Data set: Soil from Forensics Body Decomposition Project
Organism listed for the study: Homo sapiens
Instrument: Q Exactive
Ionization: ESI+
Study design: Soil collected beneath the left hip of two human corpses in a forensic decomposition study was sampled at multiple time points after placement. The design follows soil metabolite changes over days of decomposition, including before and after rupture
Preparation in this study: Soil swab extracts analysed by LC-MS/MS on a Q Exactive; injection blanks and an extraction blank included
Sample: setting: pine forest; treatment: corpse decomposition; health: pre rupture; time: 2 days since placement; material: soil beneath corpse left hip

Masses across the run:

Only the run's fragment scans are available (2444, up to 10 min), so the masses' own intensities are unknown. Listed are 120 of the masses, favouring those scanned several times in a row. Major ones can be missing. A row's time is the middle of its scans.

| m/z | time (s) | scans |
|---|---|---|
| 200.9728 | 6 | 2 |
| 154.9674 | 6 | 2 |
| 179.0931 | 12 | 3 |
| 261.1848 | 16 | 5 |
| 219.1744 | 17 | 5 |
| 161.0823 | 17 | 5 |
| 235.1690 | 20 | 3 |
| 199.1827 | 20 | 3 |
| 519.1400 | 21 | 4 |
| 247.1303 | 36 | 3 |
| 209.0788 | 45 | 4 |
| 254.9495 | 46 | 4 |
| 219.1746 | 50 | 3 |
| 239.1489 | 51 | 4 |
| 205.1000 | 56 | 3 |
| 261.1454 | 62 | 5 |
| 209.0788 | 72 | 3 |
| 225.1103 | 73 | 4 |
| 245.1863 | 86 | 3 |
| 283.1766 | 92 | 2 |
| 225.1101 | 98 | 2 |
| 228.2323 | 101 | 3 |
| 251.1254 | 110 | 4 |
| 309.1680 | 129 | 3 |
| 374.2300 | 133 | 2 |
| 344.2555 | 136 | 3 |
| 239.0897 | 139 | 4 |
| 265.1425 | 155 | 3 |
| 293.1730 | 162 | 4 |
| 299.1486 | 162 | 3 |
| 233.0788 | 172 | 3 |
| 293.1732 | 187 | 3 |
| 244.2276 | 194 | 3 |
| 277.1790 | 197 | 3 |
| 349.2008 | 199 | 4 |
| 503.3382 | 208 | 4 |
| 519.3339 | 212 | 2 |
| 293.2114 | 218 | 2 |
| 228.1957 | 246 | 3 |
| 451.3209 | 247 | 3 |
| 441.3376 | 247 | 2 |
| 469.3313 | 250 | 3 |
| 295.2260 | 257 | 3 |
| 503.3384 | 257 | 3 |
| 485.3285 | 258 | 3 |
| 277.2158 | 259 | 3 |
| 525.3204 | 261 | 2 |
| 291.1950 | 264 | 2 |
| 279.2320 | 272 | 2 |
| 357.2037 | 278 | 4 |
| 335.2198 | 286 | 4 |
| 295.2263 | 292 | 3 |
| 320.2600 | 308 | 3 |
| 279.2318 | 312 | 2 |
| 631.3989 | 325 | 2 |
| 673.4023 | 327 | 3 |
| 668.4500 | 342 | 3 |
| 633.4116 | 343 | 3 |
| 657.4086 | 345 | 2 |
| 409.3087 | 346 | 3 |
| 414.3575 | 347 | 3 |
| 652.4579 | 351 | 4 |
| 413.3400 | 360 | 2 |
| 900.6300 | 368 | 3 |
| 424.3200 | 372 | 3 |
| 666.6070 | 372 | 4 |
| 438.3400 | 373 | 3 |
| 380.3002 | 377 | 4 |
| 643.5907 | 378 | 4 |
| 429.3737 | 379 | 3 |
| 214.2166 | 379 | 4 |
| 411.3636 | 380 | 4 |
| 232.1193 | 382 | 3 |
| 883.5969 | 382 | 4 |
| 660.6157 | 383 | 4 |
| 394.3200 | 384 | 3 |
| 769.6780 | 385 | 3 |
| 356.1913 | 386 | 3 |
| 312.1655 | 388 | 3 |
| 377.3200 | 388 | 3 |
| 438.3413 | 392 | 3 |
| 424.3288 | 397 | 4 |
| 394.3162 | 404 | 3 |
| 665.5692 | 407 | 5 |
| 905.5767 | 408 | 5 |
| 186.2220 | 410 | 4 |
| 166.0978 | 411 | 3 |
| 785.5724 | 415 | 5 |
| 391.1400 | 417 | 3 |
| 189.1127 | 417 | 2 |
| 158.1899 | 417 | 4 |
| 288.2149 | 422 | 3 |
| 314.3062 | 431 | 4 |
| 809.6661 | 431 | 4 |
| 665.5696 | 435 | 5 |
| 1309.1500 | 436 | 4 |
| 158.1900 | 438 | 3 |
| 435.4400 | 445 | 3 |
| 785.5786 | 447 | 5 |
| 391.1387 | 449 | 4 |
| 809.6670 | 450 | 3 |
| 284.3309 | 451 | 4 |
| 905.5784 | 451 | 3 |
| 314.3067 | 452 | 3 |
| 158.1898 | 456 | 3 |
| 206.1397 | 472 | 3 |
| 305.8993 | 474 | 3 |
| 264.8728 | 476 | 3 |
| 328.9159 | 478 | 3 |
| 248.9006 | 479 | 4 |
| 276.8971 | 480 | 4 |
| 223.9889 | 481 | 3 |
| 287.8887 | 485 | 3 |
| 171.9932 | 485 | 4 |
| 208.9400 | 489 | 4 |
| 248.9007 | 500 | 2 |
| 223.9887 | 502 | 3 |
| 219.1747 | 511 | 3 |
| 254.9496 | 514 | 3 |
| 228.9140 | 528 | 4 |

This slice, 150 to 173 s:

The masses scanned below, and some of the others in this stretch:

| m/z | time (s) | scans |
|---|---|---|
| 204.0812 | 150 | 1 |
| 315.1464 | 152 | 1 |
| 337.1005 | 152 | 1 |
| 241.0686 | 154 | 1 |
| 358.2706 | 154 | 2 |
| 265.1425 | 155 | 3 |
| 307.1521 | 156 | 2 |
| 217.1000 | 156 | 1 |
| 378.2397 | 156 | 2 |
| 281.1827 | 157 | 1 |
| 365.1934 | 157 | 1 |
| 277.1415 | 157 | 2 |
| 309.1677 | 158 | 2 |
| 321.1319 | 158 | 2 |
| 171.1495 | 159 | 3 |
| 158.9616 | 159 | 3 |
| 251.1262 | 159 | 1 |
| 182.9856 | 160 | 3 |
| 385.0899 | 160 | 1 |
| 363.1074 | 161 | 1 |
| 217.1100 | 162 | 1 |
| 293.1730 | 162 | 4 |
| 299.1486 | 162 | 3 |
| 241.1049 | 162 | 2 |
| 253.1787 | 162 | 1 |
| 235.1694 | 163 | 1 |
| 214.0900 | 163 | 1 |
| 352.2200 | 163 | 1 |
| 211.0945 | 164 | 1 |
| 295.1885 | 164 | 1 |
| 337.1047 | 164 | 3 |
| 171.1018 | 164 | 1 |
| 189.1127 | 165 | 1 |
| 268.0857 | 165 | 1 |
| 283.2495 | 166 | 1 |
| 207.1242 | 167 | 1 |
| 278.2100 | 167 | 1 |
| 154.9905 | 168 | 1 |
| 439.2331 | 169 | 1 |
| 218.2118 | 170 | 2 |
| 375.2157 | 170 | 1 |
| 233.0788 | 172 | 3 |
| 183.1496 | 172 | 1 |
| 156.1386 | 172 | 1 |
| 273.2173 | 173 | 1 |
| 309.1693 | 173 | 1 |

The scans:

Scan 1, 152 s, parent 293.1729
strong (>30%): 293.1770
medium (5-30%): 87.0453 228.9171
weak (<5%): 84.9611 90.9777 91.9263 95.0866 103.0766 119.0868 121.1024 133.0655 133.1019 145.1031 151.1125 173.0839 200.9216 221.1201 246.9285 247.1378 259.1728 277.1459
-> Tentative composition C17H25O4+. This scan alone may not settle the call.

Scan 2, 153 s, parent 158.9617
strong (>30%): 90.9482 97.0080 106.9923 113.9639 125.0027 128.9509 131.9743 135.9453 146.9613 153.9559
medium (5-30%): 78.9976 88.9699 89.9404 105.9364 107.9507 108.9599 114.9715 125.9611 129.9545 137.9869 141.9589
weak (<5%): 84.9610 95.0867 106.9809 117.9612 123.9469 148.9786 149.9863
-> Reads as salt cluster ion. (p = 0.80)

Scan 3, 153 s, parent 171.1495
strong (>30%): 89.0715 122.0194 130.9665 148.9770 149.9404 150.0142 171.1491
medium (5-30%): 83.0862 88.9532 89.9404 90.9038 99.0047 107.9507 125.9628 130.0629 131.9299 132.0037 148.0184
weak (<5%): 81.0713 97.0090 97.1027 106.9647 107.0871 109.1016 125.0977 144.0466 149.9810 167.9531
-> Tentative composition C9H19N2O+. This spectrum alone may not be enough to confirm it. Some main peaks are unassigned, so the spectrum may be mixed.

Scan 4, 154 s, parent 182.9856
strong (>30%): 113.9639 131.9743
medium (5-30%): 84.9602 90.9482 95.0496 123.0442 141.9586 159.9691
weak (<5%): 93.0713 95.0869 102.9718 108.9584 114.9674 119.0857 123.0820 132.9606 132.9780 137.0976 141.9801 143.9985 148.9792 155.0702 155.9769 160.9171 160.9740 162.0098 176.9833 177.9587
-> Reads as inorganic or metal-containing ion. (p = 0.80)

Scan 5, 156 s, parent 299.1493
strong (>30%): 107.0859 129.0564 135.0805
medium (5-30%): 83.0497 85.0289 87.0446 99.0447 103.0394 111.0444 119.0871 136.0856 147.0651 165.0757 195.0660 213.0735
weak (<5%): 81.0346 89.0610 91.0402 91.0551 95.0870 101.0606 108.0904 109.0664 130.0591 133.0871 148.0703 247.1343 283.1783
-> Ion C15H23O6+, likely [M+H]+ of C15H22O6; structure open. (p = 0.97).
Peak assignments: 83.0497 C5H7O+; 85.0289 C4H5O2+; 87.0446 C4H7O2+; 99.0447 C5H7O2+; 103.0394 C4H7O3+; 107.0859 C8H11+; 111.0444 C6H7O2+; 135.0805 C9H11O+; 147.0651 C6H11O4+; 165.0757 C6H13O5+; 195.0660 C10H11O4+
Candidates for C15H22O6 [M+H]+, with the chance of each: Cc1ccc(C2OCC(O)C(C(O)C(O)CO)O2)cc1C, p=0.17; Cc1ccc(C2OC(CO)C(O)C(C(O)CO)O2)cc1C, p=0.08; Cc1ccc(C2OCC(O)C(C(O)C(O)CO)O2)c(C)c1, p=0.06; other, p=0.69

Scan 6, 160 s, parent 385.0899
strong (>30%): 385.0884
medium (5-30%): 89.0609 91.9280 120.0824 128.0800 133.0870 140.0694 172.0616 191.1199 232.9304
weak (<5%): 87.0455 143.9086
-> Small ions: 133.0870 C6H13O3+, 89.0609 C4H9O2+. Possible markers: 133.0870 (polyethylene glycol unit), 89.0609 (polyethylene glycol unit).

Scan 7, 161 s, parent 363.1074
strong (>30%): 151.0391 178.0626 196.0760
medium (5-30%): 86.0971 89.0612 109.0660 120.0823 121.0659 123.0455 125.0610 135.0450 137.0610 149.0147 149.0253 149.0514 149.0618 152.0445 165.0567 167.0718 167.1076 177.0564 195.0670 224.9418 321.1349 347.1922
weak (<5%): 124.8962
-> Small ions: 137.0610 C8H9O2+, 121.0659 C8H9O+, 109.0660 C7H9O+, 86.0971 C5H12N+.

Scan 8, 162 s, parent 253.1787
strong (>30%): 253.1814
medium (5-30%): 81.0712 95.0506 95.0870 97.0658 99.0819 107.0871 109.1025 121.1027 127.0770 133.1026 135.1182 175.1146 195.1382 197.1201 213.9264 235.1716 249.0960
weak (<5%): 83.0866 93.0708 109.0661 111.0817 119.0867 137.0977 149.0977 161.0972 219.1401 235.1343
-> Tentative composition C15H25O3+. This scan alone may not settle the call.

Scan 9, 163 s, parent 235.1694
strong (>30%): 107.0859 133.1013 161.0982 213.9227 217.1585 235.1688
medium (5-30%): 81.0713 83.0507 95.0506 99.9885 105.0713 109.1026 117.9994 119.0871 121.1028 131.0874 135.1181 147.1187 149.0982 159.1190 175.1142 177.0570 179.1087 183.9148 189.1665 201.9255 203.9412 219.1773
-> Tentative composition C15H23O2+. This ion alone may not settle the call. Some main peaks are unassigned, so the spectrum may be mixed.

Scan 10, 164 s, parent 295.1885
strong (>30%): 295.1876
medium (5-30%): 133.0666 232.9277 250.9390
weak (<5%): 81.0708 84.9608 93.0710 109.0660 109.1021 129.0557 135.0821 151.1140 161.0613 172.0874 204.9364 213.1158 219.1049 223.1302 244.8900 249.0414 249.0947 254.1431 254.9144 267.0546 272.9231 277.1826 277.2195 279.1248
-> Small ions: 129.0557 C6H9O3+, 109.1021 C8H13+, 93.0710 C7H9+, 81.0708 C6H9+.

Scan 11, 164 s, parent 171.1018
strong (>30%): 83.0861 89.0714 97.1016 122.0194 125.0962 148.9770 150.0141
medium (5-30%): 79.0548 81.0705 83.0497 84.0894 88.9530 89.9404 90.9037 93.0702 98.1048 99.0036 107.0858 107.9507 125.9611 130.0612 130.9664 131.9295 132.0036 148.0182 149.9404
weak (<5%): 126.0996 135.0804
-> Ion C9H15O3+, likely [M+H]+ of C9H14O3; structure open.

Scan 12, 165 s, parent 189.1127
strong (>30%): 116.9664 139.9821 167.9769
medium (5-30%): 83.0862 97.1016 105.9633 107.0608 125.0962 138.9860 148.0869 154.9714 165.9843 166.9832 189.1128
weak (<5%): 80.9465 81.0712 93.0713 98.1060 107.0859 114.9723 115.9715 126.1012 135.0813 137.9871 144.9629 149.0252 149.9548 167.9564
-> Tentative composition C9H17O4+. Some main peaks are unassigned, so the spectrum may be mixed.

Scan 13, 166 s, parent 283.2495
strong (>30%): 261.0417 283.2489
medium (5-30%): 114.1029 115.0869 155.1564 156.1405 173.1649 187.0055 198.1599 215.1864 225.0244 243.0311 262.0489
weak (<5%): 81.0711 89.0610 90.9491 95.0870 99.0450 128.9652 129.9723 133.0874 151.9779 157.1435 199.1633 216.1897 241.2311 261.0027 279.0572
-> Precursor loses C5H8 to 215.1864. Small ions: 115.0869 C5H11N2O+.

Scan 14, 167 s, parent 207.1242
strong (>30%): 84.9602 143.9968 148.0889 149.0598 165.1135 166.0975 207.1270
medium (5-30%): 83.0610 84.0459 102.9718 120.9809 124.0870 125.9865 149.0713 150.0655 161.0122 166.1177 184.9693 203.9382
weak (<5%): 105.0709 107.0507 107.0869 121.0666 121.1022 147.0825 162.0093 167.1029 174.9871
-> Composition C10H15N4O+; not identified further.

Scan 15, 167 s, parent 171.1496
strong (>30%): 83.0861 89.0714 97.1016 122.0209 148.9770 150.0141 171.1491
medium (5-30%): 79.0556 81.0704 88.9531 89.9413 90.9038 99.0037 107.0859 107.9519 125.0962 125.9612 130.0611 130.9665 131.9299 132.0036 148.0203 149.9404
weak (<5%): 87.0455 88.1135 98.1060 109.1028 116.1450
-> Tentative composition C9H19N2O+. This spectrum alone may not be enough to confirm it. Some main peaks are unassigned, so the spectrum may be mixed.

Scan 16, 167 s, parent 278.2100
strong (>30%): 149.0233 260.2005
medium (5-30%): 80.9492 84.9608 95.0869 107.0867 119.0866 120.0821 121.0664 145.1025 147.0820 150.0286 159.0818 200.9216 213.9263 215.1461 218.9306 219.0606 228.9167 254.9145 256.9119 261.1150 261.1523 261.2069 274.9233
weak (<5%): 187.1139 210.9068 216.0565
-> Composition C17H28NO2+; not identified further. Some main peaks are unassigned, so the spectrum may be mixed.

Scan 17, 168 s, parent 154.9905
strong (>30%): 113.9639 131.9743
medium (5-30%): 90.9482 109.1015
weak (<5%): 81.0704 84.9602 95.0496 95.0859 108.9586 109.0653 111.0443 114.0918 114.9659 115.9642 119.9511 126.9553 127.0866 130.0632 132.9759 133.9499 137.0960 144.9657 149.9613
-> Reads as iron adduct ion (FeC4H7N2O+). (p = 0.92)

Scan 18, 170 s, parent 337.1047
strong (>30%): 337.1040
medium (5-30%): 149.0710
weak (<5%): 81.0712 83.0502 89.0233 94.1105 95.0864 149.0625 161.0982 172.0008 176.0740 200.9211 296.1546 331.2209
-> Composition C15H22KO6+; not identified further. This ion alone may not settle the call.

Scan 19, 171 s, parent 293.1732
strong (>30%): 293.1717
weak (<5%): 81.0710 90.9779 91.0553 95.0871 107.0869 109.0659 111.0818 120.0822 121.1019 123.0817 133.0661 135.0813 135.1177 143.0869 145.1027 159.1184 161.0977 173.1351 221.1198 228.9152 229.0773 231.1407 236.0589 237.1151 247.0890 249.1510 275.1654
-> Small ions: 135.1177 C10H15+, 123.0817 C8H11O+, 109.0659 C7H9O+, 91.0553 C7H7+, 81.0710 C6H9+. Possible markers: 91.0553 (benzyl or tropylium).

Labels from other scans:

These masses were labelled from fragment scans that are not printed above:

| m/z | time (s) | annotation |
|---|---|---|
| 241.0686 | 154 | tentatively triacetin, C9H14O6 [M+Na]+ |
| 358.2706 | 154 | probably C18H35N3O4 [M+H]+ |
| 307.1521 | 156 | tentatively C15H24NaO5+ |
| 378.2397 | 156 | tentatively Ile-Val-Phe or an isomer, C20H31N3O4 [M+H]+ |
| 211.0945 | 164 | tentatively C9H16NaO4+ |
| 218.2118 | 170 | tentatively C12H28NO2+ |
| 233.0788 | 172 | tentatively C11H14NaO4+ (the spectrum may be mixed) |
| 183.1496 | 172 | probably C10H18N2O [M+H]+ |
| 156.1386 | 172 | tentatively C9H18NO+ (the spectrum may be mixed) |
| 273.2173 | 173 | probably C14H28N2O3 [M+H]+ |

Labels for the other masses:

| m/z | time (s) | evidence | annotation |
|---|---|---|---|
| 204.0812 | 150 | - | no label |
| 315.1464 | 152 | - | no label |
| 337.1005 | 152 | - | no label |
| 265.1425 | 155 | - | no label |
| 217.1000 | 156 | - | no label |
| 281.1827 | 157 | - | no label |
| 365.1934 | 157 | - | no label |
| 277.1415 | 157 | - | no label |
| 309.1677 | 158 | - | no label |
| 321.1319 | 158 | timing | probably [M+Na]+ of the molecule that gives 299.1486 (C15H22O6) |
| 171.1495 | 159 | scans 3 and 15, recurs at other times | tentatively C9H19N2O+ (the spectrum may be mixed) (perhaps background, or a peak's tail) |
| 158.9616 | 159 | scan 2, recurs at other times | probably a salt cluster ion (perhaps background, or a peak's tail) |
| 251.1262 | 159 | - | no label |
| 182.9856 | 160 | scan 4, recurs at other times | probably an inorganic or metal-containing ion (perhaps background, or a peak's tail) |
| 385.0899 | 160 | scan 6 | no label |
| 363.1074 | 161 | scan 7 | no label |
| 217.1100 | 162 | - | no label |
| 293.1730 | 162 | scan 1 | tentatively C17H25O4+ |
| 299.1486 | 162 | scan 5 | probably C15H22O6 [M+H]+ |
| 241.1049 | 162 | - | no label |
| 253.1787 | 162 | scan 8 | tentatively C15H25O3+ |
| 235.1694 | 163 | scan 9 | tentatively C15H23O2+ (the spectrum may be mixed) |
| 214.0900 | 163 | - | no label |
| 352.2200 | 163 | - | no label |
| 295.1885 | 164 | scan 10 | no label |
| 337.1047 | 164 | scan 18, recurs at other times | probably C15H22KO6+ (perhaps background, or a peak's tail) |
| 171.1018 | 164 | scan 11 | probably C9H14O3 [M+H]+ |
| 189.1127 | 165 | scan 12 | tentatively C9H17O4+ (the spectrum may be mixed) |
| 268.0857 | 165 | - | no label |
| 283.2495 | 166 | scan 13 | no label |
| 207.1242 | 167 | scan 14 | probably C10H15N4O+ |
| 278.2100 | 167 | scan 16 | probably C17H28NO2+ (the spectrum may be mixed) |
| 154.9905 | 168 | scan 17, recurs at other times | probably an iron adduct ion (perhaps background, or a peak's tail) |
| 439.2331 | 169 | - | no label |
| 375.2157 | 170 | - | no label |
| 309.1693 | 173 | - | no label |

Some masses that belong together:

- At 162 s, 2 masses probably come from one molecule, C15H22O6: 299.1486 [M+H]+ and 321.1319 [M+Na]+.